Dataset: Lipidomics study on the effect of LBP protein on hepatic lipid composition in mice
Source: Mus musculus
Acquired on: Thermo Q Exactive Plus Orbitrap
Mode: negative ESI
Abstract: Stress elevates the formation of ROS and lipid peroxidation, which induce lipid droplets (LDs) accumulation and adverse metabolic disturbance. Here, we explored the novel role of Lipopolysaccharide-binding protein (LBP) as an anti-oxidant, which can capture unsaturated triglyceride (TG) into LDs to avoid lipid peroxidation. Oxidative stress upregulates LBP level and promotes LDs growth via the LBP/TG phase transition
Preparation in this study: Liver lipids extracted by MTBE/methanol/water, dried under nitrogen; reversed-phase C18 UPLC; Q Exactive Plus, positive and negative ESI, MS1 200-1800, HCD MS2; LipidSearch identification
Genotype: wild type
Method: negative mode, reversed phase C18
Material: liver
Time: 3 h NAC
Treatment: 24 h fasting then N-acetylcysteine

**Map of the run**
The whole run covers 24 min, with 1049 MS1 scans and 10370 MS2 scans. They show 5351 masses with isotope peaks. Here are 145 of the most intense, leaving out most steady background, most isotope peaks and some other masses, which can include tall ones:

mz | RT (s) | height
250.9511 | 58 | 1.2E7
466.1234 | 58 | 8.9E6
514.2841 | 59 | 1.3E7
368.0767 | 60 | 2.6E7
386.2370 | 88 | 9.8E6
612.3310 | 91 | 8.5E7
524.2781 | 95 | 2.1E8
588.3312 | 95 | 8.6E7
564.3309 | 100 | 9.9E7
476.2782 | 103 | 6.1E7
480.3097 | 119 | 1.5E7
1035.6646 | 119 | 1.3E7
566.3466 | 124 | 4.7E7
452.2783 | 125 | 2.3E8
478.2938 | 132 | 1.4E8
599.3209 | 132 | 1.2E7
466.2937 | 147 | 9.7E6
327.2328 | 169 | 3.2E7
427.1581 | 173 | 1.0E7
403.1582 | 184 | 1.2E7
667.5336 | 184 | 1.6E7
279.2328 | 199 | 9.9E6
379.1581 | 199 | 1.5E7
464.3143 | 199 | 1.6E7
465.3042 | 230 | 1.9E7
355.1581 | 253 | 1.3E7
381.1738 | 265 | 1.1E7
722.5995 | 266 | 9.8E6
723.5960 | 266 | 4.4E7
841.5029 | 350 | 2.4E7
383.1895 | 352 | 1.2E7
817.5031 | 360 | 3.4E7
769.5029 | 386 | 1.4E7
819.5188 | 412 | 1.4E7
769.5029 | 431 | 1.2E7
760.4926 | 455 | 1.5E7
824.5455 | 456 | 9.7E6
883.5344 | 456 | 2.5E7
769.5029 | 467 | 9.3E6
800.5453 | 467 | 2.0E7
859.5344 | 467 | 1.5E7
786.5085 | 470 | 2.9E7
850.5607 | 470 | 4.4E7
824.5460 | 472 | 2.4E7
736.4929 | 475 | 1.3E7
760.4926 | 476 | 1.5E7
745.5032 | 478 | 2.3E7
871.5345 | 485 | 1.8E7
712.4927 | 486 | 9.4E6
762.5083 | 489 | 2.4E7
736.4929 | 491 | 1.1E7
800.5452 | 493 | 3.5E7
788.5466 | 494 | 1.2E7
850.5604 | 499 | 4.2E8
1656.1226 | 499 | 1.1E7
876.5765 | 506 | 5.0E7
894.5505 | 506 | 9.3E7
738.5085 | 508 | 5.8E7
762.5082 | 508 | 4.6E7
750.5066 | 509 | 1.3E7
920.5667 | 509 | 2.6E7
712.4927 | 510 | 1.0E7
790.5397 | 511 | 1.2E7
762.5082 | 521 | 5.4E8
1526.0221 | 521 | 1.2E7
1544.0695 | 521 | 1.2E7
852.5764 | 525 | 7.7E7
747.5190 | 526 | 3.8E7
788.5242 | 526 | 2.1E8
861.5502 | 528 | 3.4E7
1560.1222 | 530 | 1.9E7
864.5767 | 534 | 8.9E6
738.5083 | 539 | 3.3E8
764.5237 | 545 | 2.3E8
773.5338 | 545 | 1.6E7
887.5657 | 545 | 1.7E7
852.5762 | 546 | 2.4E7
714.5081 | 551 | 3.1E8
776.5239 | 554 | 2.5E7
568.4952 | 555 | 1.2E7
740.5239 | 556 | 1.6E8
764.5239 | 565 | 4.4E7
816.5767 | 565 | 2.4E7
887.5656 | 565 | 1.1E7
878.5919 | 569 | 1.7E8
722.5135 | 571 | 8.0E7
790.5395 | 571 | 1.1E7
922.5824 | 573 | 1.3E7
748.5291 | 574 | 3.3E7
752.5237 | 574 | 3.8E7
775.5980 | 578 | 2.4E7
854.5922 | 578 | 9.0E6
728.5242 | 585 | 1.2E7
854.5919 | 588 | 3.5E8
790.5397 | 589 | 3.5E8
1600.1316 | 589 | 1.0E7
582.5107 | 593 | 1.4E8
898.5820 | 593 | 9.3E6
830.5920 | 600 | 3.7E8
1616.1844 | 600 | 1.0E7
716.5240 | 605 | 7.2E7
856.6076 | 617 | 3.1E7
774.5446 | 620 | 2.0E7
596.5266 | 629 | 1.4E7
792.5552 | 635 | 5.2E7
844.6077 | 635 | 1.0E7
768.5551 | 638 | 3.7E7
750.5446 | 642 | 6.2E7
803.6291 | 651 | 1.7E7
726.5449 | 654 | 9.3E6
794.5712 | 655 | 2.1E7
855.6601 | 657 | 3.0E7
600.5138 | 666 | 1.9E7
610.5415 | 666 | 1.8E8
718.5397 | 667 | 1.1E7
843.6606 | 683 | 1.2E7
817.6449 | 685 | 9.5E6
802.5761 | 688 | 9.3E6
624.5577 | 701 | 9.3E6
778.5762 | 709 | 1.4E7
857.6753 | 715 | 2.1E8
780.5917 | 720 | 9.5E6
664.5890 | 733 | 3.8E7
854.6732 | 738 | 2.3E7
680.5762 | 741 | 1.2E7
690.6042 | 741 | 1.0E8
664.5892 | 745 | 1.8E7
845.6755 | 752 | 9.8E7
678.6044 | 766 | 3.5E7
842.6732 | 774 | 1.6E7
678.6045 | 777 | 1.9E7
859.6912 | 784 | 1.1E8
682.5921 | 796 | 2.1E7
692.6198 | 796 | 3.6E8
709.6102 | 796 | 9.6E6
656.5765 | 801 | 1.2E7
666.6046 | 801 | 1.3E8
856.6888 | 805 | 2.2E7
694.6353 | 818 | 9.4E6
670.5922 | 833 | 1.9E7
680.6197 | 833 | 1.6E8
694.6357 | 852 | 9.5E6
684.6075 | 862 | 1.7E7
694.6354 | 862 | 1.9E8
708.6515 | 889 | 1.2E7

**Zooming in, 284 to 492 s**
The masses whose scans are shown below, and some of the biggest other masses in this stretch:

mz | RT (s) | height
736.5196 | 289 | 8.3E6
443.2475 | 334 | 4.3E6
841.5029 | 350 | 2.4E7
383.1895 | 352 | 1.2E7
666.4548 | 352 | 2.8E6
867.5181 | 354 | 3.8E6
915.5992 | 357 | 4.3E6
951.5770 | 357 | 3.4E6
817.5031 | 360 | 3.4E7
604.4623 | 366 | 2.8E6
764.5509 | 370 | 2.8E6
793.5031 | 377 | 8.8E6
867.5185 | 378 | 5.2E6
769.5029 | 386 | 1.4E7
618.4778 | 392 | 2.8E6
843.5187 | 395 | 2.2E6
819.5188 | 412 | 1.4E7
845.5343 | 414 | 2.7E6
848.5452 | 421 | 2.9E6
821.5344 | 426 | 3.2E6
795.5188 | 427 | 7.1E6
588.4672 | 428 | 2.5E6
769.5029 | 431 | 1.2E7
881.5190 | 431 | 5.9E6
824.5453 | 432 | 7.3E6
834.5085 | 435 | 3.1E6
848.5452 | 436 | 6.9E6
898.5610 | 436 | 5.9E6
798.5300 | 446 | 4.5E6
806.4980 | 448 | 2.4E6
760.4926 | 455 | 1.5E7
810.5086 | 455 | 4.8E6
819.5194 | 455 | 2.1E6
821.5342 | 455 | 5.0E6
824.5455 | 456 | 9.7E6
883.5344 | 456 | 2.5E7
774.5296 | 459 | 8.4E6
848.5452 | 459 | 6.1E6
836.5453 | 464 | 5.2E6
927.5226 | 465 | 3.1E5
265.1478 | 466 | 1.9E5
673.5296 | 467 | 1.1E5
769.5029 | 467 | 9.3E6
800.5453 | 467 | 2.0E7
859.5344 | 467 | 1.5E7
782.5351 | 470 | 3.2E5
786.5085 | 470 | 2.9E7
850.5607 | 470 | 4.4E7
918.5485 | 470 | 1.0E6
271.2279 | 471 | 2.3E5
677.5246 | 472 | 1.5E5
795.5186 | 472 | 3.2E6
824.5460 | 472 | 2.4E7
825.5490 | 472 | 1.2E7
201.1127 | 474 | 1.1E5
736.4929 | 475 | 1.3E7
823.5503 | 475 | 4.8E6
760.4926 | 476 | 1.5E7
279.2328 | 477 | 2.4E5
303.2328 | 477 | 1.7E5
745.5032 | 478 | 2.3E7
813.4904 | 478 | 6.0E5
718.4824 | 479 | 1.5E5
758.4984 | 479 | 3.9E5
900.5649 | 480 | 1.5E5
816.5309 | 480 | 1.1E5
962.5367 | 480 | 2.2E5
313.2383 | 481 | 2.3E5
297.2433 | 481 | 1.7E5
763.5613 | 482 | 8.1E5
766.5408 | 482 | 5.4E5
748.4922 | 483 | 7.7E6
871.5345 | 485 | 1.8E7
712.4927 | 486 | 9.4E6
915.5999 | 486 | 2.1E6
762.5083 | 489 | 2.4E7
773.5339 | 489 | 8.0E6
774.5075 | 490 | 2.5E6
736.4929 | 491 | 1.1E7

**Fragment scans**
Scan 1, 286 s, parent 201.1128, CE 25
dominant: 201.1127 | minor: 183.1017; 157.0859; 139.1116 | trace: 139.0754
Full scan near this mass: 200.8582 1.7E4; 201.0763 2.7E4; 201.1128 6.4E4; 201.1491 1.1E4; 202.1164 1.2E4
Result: Ion formula probably C10H17O4-.
Peak formulas, by exact mass:
- 201.1127 = C10H17O4- precursor
- 183.1017 = C10H15O3-
- 157.0859 = C8H13O3-
- 139.0754 = C8H11O2-

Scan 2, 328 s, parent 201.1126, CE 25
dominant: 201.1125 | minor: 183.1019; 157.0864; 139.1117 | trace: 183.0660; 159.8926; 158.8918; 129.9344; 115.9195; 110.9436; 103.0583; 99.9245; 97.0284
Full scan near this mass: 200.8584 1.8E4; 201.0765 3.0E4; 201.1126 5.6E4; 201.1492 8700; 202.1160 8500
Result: Ion formula probably C10H17O4-. This scan alone may not settle the call. The spectrum may be mixed.

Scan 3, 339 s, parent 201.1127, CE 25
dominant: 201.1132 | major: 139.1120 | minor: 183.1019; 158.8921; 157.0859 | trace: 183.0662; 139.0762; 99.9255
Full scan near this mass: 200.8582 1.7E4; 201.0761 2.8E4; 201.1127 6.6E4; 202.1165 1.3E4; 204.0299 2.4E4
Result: Ion formula probably C10H17O4-.
Peak formulas, by exact mass:
- 201.1132 = C10H17O4- precursor
- 183.1019 = C10H15O3-
- 157.0859 = C8H13O3-
- 139.1120 = C9H15O-
- 139.0762 = C8H11O2-

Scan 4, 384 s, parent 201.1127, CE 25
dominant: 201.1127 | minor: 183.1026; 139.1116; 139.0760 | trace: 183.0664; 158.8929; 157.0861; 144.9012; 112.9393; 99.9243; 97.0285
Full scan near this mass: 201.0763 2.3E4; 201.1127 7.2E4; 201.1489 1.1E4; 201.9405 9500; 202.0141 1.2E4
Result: Ion formula probably C10H17O4-.

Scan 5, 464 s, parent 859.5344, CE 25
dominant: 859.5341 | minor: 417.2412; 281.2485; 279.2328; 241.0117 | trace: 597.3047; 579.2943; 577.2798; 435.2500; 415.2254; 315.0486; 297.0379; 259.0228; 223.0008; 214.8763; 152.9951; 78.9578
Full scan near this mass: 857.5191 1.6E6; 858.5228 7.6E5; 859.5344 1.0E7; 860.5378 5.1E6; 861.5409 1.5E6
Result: [M-H]- of PI 18:1_18:2, C45H81O13P (rule-based lipid annotation). Double-bond positions are not determined.
Peak formulas, by exact mass:
- 859.5341 = C45H80O13P- precursor
- 597.3047 = C27H50O12P-
- 579.2943 = C27H48O11P-
- 417.2412 = C21H38O6P-
- 415.2254 = C21H36O6P-
- 315.0486 = C9H16O10P-
- 297.0379 = C9H14O9P-
- 281.2485 = C18H33O2-
- 279.2328 = C18H31O2-
- 259.0228 = C6H12O9P-
- 241.0117 = C6H10O8P-
- 223.0008 = C6H8O7P-
- 152.9951 = C3H6O5P-

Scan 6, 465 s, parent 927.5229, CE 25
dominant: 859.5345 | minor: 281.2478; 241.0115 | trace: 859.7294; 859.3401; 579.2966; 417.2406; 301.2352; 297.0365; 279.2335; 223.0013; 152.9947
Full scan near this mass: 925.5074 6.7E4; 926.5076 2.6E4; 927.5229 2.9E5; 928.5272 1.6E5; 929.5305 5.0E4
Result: Appears at about the same time as scan 5, and together they fit one molecule, C45H81O13P, as [M-H]- there and [M-H+HCOONa]- here. The ion is then C46H81NaO15P-.
Peak formulas, by exact mass:
- 859.5345 = C45H80O13P-
- 281.2478 = C18H33O2-
- 279.2335 = C18H31O2-

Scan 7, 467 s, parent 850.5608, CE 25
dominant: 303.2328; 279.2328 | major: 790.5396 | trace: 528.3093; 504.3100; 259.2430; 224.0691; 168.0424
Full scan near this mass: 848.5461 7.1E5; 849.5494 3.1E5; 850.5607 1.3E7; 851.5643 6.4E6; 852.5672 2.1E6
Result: Lipid: PC 18:2_20:4 (C46H80NO8P, [M+HCOO]-). Double-bond positions are not determined.
Peak formulas, by exact mass:
- 790.5396 = C45H77NO8P-
- 504.3100 = C25H47NO7P-
- 303.2328 = C20H31O2-
- 279.2328 = C18H31O2-
- 259.2430 = C19H31-
- 168.0424 = C4H11NO4P-

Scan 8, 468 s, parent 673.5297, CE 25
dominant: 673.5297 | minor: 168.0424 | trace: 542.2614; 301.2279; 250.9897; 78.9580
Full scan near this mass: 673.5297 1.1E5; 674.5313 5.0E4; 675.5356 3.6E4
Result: Likely formula C37H75N2O6P ([M-H]-, ion C37H74N2O6P-).
Peak formulas, by exact mass:
- 673.5297 = C37H74N2O6P- precursor
- 301.2279 = C19H29N2O-
- 168.0424 = C4H11NO4P-

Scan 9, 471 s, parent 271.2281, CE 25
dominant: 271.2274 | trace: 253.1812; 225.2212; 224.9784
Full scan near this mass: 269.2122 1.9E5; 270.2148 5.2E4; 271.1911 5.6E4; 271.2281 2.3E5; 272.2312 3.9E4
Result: Composition C16H31O3-; not identified further.

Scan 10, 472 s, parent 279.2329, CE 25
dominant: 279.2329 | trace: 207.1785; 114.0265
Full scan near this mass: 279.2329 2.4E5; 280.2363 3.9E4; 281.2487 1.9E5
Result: Composition C18H31O2-; not identified further. May be an in-source fragment.

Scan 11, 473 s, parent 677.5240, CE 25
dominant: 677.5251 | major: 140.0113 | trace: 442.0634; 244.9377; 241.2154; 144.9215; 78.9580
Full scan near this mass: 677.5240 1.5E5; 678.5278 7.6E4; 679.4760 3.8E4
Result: Probably PE-Cer 34:0;O3, C36H75N2O7P, as [M-H]-.
Peak formulas, by exact mass:
- 677.5251 = C36H74N2O7P- precursor
- 140.0113 = C2H7NO4P-

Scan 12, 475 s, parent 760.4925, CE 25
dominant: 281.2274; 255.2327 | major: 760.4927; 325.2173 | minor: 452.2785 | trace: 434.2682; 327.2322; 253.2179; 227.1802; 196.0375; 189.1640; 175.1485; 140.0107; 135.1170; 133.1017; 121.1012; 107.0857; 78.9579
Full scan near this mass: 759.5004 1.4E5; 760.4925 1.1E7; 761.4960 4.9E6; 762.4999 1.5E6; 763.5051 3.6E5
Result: Composition C43H71NO8P-; not identified further.
Peak formulas, by exact mass:
- 760.4927 = C43H71NO8P- precursor
- 452.2785 = C21H43NO7P-
- 327.2322 = C22H31O2-
- 325.2173 = C22H29O2-
- 281.2274 = C21H29-
- 255.2327 = C16H31O2-
- 253.2179 = C16H29O2-
- 227.1802 = C17H23-
- 196.0375 = C5H11NO5P-
- 140.0107 = C2H7NO4P-

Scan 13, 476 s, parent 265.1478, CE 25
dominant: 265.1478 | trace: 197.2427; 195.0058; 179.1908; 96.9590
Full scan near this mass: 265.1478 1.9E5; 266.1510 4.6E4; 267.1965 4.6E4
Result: Likely inorganic or metal-containing ion. This scan alone may not settle the call.

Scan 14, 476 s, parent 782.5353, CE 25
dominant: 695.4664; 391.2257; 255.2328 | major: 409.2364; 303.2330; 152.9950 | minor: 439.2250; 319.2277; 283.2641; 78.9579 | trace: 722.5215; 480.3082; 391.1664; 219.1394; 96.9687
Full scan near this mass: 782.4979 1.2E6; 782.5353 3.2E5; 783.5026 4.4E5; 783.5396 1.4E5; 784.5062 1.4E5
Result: Likely formula C43H78NO9P ([M-H]-, ion C43H77NO9P-). The spectrum may be mixed.
Peak formulas, by exact mass:
- 695.4664 = C39H68O8P-
- 480.3082 = C23H47NO7P-
- 439.2250 = C23H36O6P-
- 409.2364 = C19H38O7P-
- 391.2257 = C19H36O6P-
- 319.2277 = C20H31O3-
- 303.2330 = C20H31O2-
- 283.2641 = C18H35O2-
- 255.2328 = C16H31O2-
- 152.9950 = C3H6O5P-

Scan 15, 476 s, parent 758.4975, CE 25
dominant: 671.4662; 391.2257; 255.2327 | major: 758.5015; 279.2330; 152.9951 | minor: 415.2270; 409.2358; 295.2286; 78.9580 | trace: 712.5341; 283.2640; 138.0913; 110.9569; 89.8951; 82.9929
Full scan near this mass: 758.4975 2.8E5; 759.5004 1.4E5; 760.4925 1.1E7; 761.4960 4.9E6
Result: Level 3: PS 16:0_18:2 | C40H74NO10P | [M-H]-.
Peak formulas, by exact mass:
- 758.5015 = C40H73NO10P- precursor
- 671.4662 = C37H68O8P-
- 415.2270 = C28H31O3-
- 409.2358 = C19H38O7P-
- 391.2257 = C19H36O6P-
- 295.2286 = C18H31O3-
- 283.2640 = C18H35O2-
- 279.2330 = C18H31O2-
- 255.2327 = C16H31O2-
- 152.9951 = C3H6O5P-

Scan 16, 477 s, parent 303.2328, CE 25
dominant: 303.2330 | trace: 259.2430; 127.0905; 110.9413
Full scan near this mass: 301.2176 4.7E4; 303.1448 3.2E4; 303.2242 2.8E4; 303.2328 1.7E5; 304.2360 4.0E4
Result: Ion formula probably C20H31O2-. May be an in-source fragment.

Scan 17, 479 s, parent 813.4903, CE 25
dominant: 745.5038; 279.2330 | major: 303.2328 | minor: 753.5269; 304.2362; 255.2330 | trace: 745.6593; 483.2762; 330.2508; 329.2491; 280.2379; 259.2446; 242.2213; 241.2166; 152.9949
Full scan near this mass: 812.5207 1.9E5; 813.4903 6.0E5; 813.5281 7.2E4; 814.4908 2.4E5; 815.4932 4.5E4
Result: Ion formula probably C41H75NaO12P-.
Peak formulas, by exact mass:
- 745.5038 = C40H74O10P-
- 329.2491 = C22H33O2-
- 303.2328 = C20H31O2-
- 279.2330 = C18H31O2-
- 255.2330 = C16H31O2-
- 241.2166 = C15H29O2-

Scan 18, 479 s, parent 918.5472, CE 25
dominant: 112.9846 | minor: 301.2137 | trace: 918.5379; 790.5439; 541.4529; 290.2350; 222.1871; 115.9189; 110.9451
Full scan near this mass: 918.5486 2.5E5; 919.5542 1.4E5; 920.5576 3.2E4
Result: This mass peaks at the same time as that of scan 7, and together they fit one molecule, C46H80NO8P, as [M+HCOO]- there and [M+HCOO+HCOONa]- here. Going by this scan only: Ion formula probably C50H81NO12P-. This scan alone may not settle the call. Some main peaks are unassigned, so the spectrum may be mixed.

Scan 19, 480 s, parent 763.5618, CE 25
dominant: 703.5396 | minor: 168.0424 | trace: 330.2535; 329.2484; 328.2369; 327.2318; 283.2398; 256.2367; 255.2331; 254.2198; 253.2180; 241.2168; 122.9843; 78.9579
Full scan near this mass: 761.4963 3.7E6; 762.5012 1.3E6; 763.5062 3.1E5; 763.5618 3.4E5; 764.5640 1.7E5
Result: Likely formula C39H79N2O7P ([M+HCOO]-, ion C40H80N2O9P-). This scan alone may not settle the call.
Peak formulas, by exact mass:
- 703.5396 = C38H76N2O7P-
- 329.2484 = C22H33O2-
- 327.2318 = C22H31O2-
- 255.2331 = C16H31O2-
- 253.2180 = C16H29O2-
- 168.0424 = C4H11NO4P-

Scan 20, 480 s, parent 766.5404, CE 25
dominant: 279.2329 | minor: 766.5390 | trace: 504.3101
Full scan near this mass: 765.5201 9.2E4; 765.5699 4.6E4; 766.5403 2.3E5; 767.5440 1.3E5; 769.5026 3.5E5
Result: Likely formula C43H78NO8P ([M-H]-, ion C43H77NO8P-). Likely class: Glycerophospholipids.
Ranked candidates:
- 0.20 CCCCCC=CCC=CCCCCCCCC(=O)OCC(COP(=O)(O)OCCN(C)C)OC(=O)CCCCCCCC=CCC=CCCCCC as [M-H]-
- 0.04 CCCCCC=CCC=CCCCCCCCC(=O)OCC(OC(=O)CCCCCCCC=CCC=CCCCCC)OP(=O)(O)OCC[N+](C)(C)C as [M-H]-
- 0.76 none of these
Peak formulas, by exact mass:
- 766.5390 = C43H77NO8P- precursor
- 279.2329 = C18H31O2-

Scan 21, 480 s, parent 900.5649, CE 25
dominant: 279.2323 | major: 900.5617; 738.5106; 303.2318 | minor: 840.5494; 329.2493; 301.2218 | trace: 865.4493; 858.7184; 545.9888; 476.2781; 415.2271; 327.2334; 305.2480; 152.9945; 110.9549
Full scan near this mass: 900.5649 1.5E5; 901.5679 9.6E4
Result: Ion formula probably C47H83NO13P-.
Peak formulas, by exact mass:
- 900.5617 = C47H83NO13P- precursor
- 476.2781 = C23H43NO7P-
- 415.2271 = C28H31O3-
- 329.2493 = C22H33O2-
- 327.2334 = C22H31O2-
- 305.2480 = C20H33O2-
- 303.2318 = C20H31O2-
- 279.2323 = C18H31O2-

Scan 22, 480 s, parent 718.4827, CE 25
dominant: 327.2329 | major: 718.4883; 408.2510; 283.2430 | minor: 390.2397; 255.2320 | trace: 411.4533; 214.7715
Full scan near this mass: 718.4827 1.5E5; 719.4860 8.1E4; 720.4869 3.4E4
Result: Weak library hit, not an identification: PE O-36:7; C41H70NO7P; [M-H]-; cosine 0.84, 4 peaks. No formula scored well.

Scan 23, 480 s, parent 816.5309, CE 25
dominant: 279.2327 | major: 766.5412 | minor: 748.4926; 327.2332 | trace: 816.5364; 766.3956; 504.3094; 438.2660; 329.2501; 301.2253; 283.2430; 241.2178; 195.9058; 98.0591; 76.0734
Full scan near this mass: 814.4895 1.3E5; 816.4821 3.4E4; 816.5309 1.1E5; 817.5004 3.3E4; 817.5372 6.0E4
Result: A weak lead: PC 36:4, C44H80NO8P, [M+Cl]-.
Peak formulas, by exact mass:
- 816.5364 = C44H80ClNO8P- precursor
- 327.2332 = C22H31O2-
- 283.2430 = C21H31-
- 279.2327 = C18H31O2-
- 241.2178 = C15H29O2-

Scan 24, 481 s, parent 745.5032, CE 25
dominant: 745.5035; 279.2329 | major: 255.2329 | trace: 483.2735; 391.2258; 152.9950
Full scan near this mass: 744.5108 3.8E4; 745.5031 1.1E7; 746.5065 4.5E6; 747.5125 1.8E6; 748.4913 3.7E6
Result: phosphatidylglycerol (or its isomer BMP); PG 16:0_18:2; C40H75O10P; [M-H]-.
Peak formulas, by exact mass:
- 745.5035 = C40H74O10P- precursor
- 483.2735 = C22H44O9P-
- 279.2329 = C18H31O2-
- 255.2329 = C16H31O2-
- 152.9950 = C3H6O5P-

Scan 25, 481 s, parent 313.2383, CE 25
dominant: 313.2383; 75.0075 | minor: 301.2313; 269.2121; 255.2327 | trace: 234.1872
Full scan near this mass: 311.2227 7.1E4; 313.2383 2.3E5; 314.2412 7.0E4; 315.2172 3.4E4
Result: Ion formula probably C18H33O4-. May be an in-source fragment.

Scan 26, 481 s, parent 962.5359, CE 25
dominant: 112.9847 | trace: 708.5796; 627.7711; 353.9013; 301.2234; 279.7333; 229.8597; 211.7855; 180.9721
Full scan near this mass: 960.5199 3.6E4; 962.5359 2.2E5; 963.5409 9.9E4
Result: Ion formula probably C49H80F3NO12P-. Another ion of the same compound would help confirm this.
Peak formulas, by exact mass:
- 180.9721 = CH4F2O6P-

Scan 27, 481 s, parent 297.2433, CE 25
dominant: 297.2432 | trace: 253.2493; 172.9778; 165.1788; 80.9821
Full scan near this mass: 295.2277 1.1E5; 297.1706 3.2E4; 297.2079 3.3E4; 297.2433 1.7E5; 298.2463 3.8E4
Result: Composition C18H33O3-; not identified further. This scan alone may not settle the call.

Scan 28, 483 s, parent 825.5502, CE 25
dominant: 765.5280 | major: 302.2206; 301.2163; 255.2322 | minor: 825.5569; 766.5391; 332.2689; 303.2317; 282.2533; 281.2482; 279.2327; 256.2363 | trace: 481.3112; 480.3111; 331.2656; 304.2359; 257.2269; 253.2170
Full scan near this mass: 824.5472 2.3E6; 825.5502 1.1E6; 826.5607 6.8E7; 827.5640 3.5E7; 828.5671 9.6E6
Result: Composition C45H79NO10P-; not identified further. The selected precursor is its M+1 isotope peak.

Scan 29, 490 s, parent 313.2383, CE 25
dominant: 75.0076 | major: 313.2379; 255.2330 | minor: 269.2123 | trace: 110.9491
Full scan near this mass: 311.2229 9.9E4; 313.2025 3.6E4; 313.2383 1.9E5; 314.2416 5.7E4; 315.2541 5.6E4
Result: Ion formula probably C18H33O4-. May be an in-source fragment.

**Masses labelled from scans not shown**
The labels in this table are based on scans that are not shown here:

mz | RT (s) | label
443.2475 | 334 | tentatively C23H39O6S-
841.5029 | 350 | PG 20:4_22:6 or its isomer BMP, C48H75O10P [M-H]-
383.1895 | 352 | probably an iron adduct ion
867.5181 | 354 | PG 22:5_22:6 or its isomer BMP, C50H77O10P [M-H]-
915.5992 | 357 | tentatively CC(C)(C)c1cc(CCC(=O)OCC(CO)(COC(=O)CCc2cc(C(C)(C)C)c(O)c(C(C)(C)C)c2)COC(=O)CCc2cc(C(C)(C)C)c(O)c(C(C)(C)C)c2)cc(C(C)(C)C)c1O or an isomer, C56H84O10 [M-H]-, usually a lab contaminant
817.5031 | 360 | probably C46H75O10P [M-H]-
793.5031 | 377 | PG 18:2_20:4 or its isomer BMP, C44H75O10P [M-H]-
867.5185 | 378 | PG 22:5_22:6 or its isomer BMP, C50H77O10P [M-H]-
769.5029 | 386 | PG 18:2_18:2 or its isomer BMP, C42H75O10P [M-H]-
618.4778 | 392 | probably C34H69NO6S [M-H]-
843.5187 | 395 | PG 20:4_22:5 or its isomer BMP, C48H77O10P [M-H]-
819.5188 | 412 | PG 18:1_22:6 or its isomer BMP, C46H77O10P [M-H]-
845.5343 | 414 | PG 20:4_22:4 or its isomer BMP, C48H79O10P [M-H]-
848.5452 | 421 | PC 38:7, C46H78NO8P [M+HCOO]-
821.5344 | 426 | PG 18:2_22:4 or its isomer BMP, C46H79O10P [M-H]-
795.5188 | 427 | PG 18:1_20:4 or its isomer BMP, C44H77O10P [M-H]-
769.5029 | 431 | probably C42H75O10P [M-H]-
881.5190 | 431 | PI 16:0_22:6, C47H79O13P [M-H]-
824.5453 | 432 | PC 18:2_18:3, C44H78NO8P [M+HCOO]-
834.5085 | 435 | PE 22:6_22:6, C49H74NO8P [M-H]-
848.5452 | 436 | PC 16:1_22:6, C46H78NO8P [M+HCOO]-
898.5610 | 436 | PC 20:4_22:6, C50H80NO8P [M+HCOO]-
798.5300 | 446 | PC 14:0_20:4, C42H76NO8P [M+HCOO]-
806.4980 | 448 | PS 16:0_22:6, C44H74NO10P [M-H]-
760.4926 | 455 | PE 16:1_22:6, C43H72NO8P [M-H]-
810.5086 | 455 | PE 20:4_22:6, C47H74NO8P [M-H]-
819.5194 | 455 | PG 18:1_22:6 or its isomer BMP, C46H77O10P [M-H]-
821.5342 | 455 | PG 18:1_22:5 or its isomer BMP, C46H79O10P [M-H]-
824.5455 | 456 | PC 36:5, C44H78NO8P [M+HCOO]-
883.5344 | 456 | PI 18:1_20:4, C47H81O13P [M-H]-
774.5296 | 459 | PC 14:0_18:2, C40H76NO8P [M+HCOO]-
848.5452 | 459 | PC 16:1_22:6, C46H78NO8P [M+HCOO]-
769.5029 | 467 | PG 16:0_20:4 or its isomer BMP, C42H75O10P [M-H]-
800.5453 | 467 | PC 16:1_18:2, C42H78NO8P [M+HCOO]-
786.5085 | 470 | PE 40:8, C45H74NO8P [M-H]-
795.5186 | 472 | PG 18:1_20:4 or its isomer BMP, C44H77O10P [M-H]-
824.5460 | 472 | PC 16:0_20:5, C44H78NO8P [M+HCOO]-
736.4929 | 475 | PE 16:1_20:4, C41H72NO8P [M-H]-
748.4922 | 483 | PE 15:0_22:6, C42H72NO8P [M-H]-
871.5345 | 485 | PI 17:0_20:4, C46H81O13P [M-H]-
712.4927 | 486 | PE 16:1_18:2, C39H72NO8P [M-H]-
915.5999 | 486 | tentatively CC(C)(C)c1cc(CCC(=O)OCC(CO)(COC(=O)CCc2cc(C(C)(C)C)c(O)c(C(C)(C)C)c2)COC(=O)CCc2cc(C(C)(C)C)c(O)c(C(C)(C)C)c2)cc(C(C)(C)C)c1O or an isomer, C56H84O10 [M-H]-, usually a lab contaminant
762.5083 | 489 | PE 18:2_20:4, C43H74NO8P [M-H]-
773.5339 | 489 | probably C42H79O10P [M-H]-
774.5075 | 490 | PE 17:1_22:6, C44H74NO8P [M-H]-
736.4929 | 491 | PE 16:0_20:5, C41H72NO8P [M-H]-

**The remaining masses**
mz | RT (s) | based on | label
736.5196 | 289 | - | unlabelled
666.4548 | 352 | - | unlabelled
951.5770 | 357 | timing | probably [M+Cl]- of the molecule that gives 915.5992 (C56H84O10), usually a lab contaminant
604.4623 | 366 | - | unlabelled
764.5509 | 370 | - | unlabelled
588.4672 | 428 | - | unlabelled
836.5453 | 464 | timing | probably [M-H+CH3COONa]- of the molecule that gives 800.5453 (PC 16:1_18:2)
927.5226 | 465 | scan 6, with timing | probably [M-H+HCOONa]- of the molecule that gives 859.5344 (PI 18:1_18:2)
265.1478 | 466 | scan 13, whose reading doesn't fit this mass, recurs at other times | unlabelled (perhaps background, or a peak's tail)
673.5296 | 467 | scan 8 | probably C37H75N2O6P [M-H]-
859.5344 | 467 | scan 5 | PI 18:1_18:2, C45H81O13P [M-H]-
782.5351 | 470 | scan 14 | probably C43H78NO9P [M-H]- (the spectrum may be mixed)
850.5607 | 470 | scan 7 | PC 18:2_20:4, C46H80NO8P [M+HCOO]-
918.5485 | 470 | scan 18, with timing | tentatively C50H81NO12P- (the spectrum may be mixed), though it may just be [M+HCOO+HCOONa]- of the molecule that gives 850.5607 (PC 18:2_20:4)
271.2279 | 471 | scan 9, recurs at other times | probably C16H31O3- (perhaps background, or a peak's tail)
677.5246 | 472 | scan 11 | likely PE-Cer 34:0;O3, C36H75N2O7P [M-H]-
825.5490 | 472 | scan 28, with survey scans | probably an isotope peak of 824.5460
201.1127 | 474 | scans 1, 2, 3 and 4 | tentatively C10H17O4-
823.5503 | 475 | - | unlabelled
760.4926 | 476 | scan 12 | C43H71NO8P-
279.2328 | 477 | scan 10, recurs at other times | probably C18H31O2- (perhaps background, or a peak's tail)
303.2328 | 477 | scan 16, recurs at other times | tentatively C20H31O2- (perhaps background, or a peak's tail)
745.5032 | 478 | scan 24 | PG 16:0_18:2 or its isomer BMP, C40H75O10P [M-H]-
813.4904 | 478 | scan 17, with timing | probably [M-H+HCOONa]- of the molecule that gives 745.5032 (PG 16:0_18:2 or its isomer BMP)
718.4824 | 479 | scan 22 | unlabelled
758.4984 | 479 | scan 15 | PS 16:0_18:2, C40H74NO10P [M-H]-
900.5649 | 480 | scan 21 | tentatively C47H83NO13P-
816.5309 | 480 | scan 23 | tentatively PC 36:4, C44H80NO8P [M+Cl]-
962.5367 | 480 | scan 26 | tentatively C49H80F3NO12P-
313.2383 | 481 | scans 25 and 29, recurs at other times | tentatively C18H33O4- (perhaps background, or a peak's tail)
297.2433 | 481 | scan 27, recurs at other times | probably C18H33O3- (perhaps background, or a peak's tail)
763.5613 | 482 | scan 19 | probably C39H79N2O7P [M+HCOO]-
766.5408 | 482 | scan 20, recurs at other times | probably C43H78NO8P [M-H]- (perhaps background, or a peak's tail)

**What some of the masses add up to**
- At 357 s, 2 masses probably come from one molecule, tentatively CC(C)(C)c1cc(CCC(=O)OCC(CO)(COC(=O)CCc2cc(C(C)(C)C)c(O)c(C(C)(C)C)c2)COC(=O)CCc2cc(C(C)(C)C)c(O)c(C(C)(C)C)c2)cc(C(C)(C)C)c1O or an isomer (C56H84O10), usually a lab contaminant: 915.5992 [M-H]- and 951.5770 [M+Cl]-.
- At 467 s, 2 masses probably come from one molecule, PI 18:1_18:2 (C45H81O13P): 859.5344 [M-H]- and 927.5226 [M-H+HCOONa]-.
- At 467 s, 2 masses probably come from one molecule, PC 16:1_18:2 (C42H78NO8P): 800.5453 [M+HCOO]- and 836.5453 [M-H+CH3COONa]-.
- At 478 s, 2 masses probably come from one molecule, PG 16:0_18:2 or its isomer BMP (C40H75O10P): 745.5032 [M-H]- and 813.4904 [M-H+HCOONa]-.